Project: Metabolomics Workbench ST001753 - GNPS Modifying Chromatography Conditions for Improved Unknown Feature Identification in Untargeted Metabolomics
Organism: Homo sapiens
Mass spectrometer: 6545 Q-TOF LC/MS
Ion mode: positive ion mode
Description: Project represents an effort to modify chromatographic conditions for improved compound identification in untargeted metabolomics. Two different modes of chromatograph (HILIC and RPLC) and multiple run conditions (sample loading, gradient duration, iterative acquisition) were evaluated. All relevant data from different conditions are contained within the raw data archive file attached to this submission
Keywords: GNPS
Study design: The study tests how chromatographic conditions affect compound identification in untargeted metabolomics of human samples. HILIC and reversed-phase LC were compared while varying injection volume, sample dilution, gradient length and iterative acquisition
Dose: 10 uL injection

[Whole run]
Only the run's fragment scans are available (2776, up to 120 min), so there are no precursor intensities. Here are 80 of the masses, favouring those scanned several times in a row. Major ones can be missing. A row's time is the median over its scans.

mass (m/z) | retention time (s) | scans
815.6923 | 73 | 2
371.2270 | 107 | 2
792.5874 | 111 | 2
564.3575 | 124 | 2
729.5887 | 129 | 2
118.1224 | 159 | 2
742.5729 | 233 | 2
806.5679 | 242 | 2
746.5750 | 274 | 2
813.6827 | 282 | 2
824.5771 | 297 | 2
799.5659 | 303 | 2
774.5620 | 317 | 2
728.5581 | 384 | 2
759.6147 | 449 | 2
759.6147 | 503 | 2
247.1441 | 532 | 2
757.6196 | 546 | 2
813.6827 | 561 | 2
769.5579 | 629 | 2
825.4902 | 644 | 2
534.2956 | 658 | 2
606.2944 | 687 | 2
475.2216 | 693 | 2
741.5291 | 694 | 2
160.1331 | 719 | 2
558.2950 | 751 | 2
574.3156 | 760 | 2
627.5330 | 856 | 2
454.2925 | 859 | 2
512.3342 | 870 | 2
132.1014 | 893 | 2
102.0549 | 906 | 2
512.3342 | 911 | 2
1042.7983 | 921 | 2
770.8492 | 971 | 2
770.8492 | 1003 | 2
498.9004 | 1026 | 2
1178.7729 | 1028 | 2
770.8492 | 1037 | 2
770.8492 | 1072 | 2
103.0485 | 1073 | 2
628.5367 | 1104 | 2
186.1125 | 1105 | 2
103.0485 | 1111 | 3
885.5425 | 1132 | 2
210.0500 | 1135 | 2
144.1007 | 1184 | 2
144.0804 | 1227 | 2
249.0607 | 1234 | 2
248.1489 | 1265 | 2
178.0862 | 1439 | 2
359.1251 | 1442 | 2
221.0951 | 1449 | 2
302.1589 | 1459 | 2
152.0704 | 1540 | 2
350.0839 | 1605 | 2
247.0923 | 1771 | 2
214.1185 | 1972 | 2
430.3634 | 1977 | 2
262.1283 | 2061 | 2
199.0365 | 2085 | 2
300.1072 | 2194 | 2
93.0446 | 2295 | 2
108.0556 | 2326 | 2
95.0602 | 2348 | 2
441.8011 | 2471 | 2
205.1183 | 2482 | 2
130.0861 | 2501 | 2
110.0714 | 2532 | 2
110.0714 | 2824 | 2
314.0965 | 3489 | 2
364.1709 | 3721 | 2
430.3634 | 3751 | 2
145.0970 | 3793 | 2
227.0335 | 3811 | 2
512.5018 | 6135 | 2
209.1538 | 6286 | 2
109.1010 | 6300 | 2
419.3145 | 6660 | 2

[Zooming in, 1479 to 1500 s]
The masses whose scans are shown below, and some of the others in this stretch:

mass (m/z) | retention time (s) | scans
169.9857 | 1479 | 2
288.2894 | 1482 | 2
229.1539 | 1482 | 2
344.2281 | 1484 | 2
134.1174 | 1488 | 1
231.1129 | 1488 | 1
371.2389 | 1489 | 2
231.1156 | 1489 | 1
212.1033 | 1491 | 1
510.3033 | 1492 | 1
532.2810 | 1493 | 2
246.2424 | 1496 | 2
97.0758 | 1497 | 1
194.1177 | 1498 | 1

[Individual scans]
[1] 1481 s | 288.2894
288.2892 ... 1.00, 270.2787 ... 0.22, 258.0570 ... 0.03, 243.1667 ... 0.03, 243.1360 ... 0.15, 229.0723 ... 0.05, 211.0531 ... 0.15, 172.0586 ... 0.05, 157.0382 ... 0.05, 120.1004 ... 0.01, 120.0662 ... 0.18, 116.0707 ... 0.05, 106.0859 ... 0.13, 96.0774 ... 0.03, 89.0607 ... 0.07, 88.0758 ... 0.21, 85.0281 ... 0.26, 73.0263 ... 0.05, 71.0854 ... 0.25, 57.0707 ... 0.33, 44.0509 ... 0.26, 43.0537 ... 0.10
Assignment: C17H38NO2+; most likely C17H37NO2 as [M+H]+. No structure assigned.

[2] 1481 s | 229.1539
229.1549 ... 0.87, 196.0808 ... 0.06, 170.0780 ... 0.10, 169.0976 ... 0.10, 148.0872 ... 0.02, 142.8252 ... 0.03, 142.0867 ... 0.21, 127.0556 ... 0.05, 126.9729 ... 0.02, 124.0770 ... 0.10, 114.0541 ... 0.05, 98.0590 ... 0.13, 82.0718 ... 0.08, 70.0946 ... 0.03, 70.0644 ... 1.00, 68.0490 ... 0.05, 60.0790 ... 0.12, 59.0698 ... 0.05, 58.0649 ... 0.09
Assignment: [M]+ of C11H21N2O3; best candidate, uncertain: Tmap, CC(C(=O)N1CCCC1C(=O)[O-])[N+](C)(C)C. Confidence 0.65. Likely class: Carboxylic acids and derivatives. This scan alone may not settle the call.
Peak formulas, by exact mass:
  58.0649 C3H8N+
  68.0490 C4H6N+
  70.0644 C4H8N+
  98.0590 C5H8NO+
  114.0541 C5H8NO2+
  142.0867 C7H12NO2+ loss of C4H9NO
  169.0976 C8H13N2O2+ loss of C3H8O
  229.1549 precursor
Candidates for C11H20N2O3 [M]+, with the chance of each:
  65% Tmap, CC(C(=O)N1CCCC1C(=O)[O-])[N+](C)(C)C
  35% something else

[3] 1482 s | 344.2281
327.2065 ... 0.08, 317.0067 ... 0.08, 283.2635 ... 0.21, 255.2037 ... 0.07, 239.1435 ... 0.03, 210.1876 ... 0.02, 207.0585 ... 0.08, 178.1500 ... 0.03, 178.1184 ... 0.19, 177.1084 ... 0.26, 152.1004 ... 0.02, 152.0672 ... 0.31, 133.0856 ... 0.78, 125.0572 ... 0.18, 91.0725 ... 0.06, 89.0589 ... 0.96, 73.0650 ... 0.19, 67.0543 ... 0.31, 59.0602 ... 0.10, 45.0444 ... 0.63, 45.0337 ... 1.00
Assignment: [M+NH4]+ of C14H30O8, probably heptaethylene glycol, OCCOCCOCCOCCOCCOCCOCCO. Confidence 0.81. Likely class: Organooxygen compounds. This scan alone may not settle the call.
Peak formulas, by exact mass:
  45.0337 C2H5O+
  67.0543 C5H7+
  73.0650 C4H9O+
  89.0589 C4H9O2+
  133.0856 C6H13O3+
Candidates for C14H30O8 [M+NH4]+, with the chance of each:
  81% heptaethylene glycol, OCCOCCOCCOCCOCCOCCOCCO
  19% something else

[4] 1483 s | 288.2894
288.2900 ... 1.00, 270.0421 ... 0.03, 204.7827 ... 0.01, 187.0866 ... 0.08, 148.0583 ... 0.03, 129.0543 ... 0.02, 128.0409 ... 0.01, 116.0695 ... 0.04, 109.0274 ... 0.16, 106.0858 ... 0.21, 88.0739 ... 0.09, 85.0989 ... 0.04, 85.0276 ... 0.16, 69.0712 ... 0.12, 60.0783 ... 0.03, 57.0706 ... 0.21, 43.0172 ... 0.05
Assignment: Ion formula C17H38NO2+; adduct and structure open.

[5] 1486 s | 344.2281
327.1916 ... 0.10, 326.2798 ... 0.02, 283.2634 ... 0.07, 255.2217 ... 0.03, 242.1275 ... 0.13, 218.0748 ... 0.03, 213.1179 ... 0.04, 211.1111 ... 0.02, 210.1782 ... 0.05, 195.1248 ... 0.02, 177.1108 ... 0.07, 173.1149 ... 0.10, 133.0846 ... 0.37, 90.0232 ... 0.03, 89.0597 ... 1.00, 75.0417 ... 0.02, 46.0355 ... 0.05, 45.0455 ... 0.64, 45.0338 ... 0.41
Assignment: [M+NH4]+ of C14H30O8, probably heptaethylene glycol, OCCOCCOCCOCCOCCOCCOCCO. Confidence 0.84. Likely class: Organooxygen compounds. This scan alone may not settle the call.
Peak formulas, by exact mass:
  45.0338 C2H5O+
  89.0597 C4H9O2+
Candidates for C14H30O8 [M+NH4]+, with the chance of each:
  84% heptaethylene glycol, OCCOCCOCCOCCOCCOCCOCCO
  16% something else

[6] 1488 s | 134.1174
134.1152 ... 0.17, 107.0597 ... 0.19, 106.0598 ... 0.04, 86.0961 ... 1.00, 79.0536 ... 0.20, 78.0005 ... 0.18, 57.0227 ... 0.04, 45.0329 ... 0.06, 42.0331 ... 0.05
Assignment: C6H16NO2+; most likely C6H15NO2 as [M+H]+. No structure assigned. Confidence 0.90.
Peak formulas, by exact mass:
  42.0331 C2H4N+
  45.0329 C2H5O+ loss of C4H11NO
  86.0961 C5H12N+ loss of CH4O2

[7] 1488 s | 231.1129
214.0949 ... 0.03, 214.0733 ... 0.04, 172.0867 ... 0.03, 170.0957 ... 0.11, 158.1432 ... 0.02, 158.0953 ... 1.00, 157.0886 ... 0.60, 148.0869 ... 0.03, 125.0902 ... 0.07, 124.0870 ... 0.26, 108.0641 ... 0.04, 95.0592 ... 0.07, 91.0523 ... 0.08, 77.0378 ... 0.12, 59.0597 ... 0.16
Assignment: Tentative composition C13H15N2O2+. Confidence 0.72.
Peak formulas, by exact mass:
  59.0597 C2H7N2+
  77.0378 C6H5+
  157.0886 C11H11N+•
  158.0953 C11H12N+ loss of C2H3NO2
  170.0957 C12H12N+ loss of CH3NO2

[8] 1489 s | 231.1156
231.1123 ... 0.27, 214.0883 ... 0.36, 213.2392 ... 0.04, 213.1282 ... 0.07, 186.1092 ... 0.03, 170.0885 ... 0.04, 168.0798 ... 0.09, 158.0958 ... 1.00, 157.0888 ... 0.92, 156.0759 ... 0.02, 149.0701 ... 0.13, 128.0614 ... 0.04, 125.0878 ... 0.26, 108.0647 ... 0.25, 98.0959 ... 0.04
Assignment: Losses from the precursor: NH3 to 214.0883.

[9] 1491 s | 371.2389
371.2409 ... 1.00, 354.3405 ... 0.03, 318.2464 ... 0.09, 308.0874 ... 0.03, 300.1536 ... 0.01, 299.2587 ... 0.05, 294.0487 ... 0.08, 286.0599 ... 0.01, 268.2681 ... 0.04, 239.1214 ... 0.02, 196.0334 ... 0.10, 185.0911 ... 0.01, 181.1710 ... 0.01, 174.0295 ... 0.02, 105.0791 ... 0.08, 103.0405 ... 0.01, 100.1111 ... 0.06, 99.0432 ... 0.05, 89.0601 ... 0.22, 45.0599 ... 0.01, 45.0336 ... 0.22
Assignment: Small ions: 89.0601 C4H9O2+, 45.0336 C2H5O+. Commonly read as 89.0601 (polyethylene glycol unit), though other structures fit.

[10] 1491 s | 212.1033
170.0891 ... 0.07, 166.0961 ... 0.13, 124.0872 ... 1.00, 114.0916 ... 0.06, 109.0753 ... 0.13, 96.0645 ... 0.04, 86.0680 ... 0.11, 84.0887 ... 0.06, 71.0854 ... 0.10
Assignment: C9H14N3O3+; most likely C9H13N3O3 as [M+H]+. No structure assigned. Confidence 0.94. Likely class: Carboxylic acids and derivatives.
Peak formulas, by exact mass:
  71.0854 C5H11+
  109.0753 C6H9N2+
  114.0916 C6H12NO+ loss of C3H2N2O2
  124.0872 C6H10N3+ loss of C3H4O3
Candidates for C9H13N3O3 [M+H]+, with the chance of each:
  53% N-Acetyl-1-methyl-histidine, CC(=O)NC(Cc1cn(C)cn1)C(=O)O
  5% N-Acetyl-3-methylhistidine, CC(=O)NC(Cc1cncn1C)C(=O)O
  42% something else

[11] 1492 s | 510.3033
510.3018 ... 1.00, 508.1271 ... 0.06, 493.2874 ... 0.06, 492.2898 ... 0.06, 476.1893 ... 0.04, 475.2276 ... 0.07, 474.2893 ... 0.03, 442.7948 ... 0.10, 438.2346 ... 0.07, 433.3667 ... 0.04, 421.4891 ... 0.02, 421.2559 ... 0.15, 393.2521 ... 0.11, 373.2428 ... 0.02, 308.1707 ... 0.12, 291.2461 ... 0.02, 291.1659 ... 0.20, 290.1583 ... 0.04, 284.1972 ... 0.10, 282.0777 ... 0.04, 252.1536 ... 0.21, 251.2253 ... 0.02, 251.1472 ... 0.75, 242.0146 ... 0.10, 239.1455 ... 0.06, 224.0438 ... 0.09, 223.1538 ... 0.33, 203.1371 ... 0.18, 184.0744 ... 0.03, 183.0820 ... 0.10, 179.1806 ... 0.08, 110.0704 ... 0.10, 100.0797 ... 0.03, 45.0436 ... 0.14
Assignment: Tentative composition C23H40N7O6+. Confidence 0.61.
Peak formulas, by exact mass:
  110.0704 C5H8N3+
  223.1538 C10H23O5+
  239.1455 C6H19N6O4+
  242.0146 C6H4N5O6+
  284.1972 C14H26N3O3+
  291.1659 C11H23N4O5+
  308.1707 C14H22N5O3+
  421.2559 C20H33N6O4+ loss of C3H7NO2
  438.2346 C20H32N5O6+ loss of C3H8N2
  510.3018 precursor
Candidates for C23H39N7O6 [M+H]+, with the chance of each:
  38% CC(C)CC(NC(=O)CNC(=O)C(CC(C)C)NC(=O)C(N)Cc1cnc[nH]1)C(=O)NC(C)C(=O)O
  62% something else

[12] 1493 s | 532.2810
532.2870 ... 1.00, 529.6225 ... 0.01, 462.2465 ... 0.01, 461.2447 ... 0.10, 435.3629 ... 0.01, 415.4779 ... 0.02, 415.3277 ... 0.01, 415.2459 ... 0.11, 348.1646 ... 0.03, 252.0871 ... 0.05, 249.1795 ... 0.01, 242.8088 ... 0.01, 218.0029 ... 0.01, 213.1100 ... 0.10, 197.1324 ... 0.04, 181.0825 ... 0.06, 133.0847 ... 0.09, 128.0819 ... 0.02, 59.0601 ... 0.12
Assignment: Small ions: 128.0819 C5H10N3O+, 59.0601 C2H7N2+.

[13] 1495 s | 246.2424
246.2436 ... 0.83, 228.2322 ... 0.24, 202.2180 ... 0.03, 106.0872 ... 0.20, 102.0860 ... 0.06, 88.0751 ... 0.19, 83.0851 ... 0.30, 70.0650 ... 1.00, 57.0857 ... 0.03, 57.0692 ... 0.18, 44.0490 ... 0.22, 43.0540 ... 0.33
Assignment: Ion formula C14H32NO2+; adduct and structure open. Confidence 1.00.
Peak formulas, by exact mass:
  43.0540 C3H7+
  57.0692 C4H9+
  83.0851 C6H11+
  228.2322 C14H30NO+ loss of H2O
  246.2436 precursor

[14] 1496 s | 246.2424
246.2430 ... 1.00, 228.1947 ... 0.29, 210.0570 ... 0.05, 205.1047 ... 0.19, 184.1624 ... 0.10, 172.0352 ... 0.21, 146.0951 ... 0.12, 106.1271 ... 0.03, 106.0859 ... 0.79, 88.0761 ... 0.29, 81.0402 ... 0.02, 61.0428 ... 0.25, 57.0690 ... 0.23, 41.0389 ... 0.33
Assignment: Ion formula C14H32NO2+; adduct and structure open. Confidence 0.96.
Peak formulas, by exact mass:
  41.0389 C3H5+
  57.0690 C4H9+
  88.0761 C4H10NO+
  106.0859 C4H12NO2+
  246.2430 precursor

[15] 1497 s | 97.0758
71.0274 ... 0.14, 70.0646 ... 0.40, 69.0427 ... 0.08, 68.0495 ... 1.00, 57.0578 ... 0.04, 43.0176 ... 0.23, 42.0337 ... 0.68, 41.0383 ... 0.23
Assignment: C5H9N2+; most likely C5H8N2 as [M+H]+. No structure assigned. Confidence 0.82.
Peak formulas, by exact mass:
  41.0383 C3H5+ loss of C2H4N2
  42.0337 C2H4N+ loss of C3H5N
  68.0495 C4H6N+ loss of CH3N
  70.0646 C4H8N+ loss of HCN

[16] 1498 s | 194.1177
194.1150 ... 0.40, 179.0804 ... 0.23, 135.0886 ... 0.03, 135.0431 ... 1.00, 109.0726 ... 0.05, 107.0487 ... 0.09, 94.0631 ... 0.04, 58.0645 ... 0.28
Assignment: [M]+ of C11H16NO2; best candidate, uncertain: (4-carboxyphenyl)methyl-trimethylazanium, C[N+](C)(C)Cc1ccc(C(=O)O)cc1. Confidence 0.56.
Peak formulas, by exact mass:
  58.0645 C3H8N+
  107.0487 C7H7O+ loss of C4H9NO
  135.0431 C8H7O2+ loss of C3H9N
  194.1150 precursor
Candidates for C11H16NO2 [M]+, with the chance of each:
  56% (4-carboxyphenyl)methyl-trimethylazanium, C[N+](C)(C)Cc1ccc(C(=O)O)cc1
  6% (3-carboxyphenyl)methyl-trimethylazanium, C[N+](C)(C)Cc1cccc(C(=O)O)c1
  38% something else

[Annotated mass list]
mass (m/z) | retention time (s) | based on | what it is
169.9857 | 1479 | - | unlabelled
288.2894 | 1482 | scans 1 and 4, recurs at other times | probably C17H37NO2 [M+H]+ (perhaps background, or a peak's tail)
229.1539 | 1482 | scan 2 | tentatively Tmap, C11H21N2O3 [M]+
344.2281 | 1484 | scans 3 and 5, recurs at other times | likely heptaethylene glycol, C14H30O8 [M+NH4]+, usually a lab contaminant (perhaps background, or a peak's tail)
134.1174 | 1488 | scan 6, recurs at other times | probably C6H15NO2 [M+H]+ (perhaps background, or a peak's tail)
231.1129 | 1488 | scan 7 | tentatively C13H15N2O2+
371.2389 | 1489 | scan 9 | unlabelled
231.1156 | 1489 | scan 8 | unlabelled
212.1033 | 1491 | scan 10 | probably C9H13N3O3 [M+H]+
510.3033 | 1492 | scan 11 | tentatively C23H40N7O6+
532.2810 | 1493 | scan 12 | unlabelled
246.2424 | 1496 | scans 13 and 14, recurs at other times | C14H32NO2+ (perhaps background, or a peak's tail)
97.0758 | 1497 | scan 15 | probably C5H8N2 [M+H]+
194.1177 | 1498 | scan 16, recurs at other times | tentatively (4-carboxyphenyl)methyl-trimethylazanium, C11H16NO2 [M]+, usually a lab contaminant (perhaps background, or a peak's tail)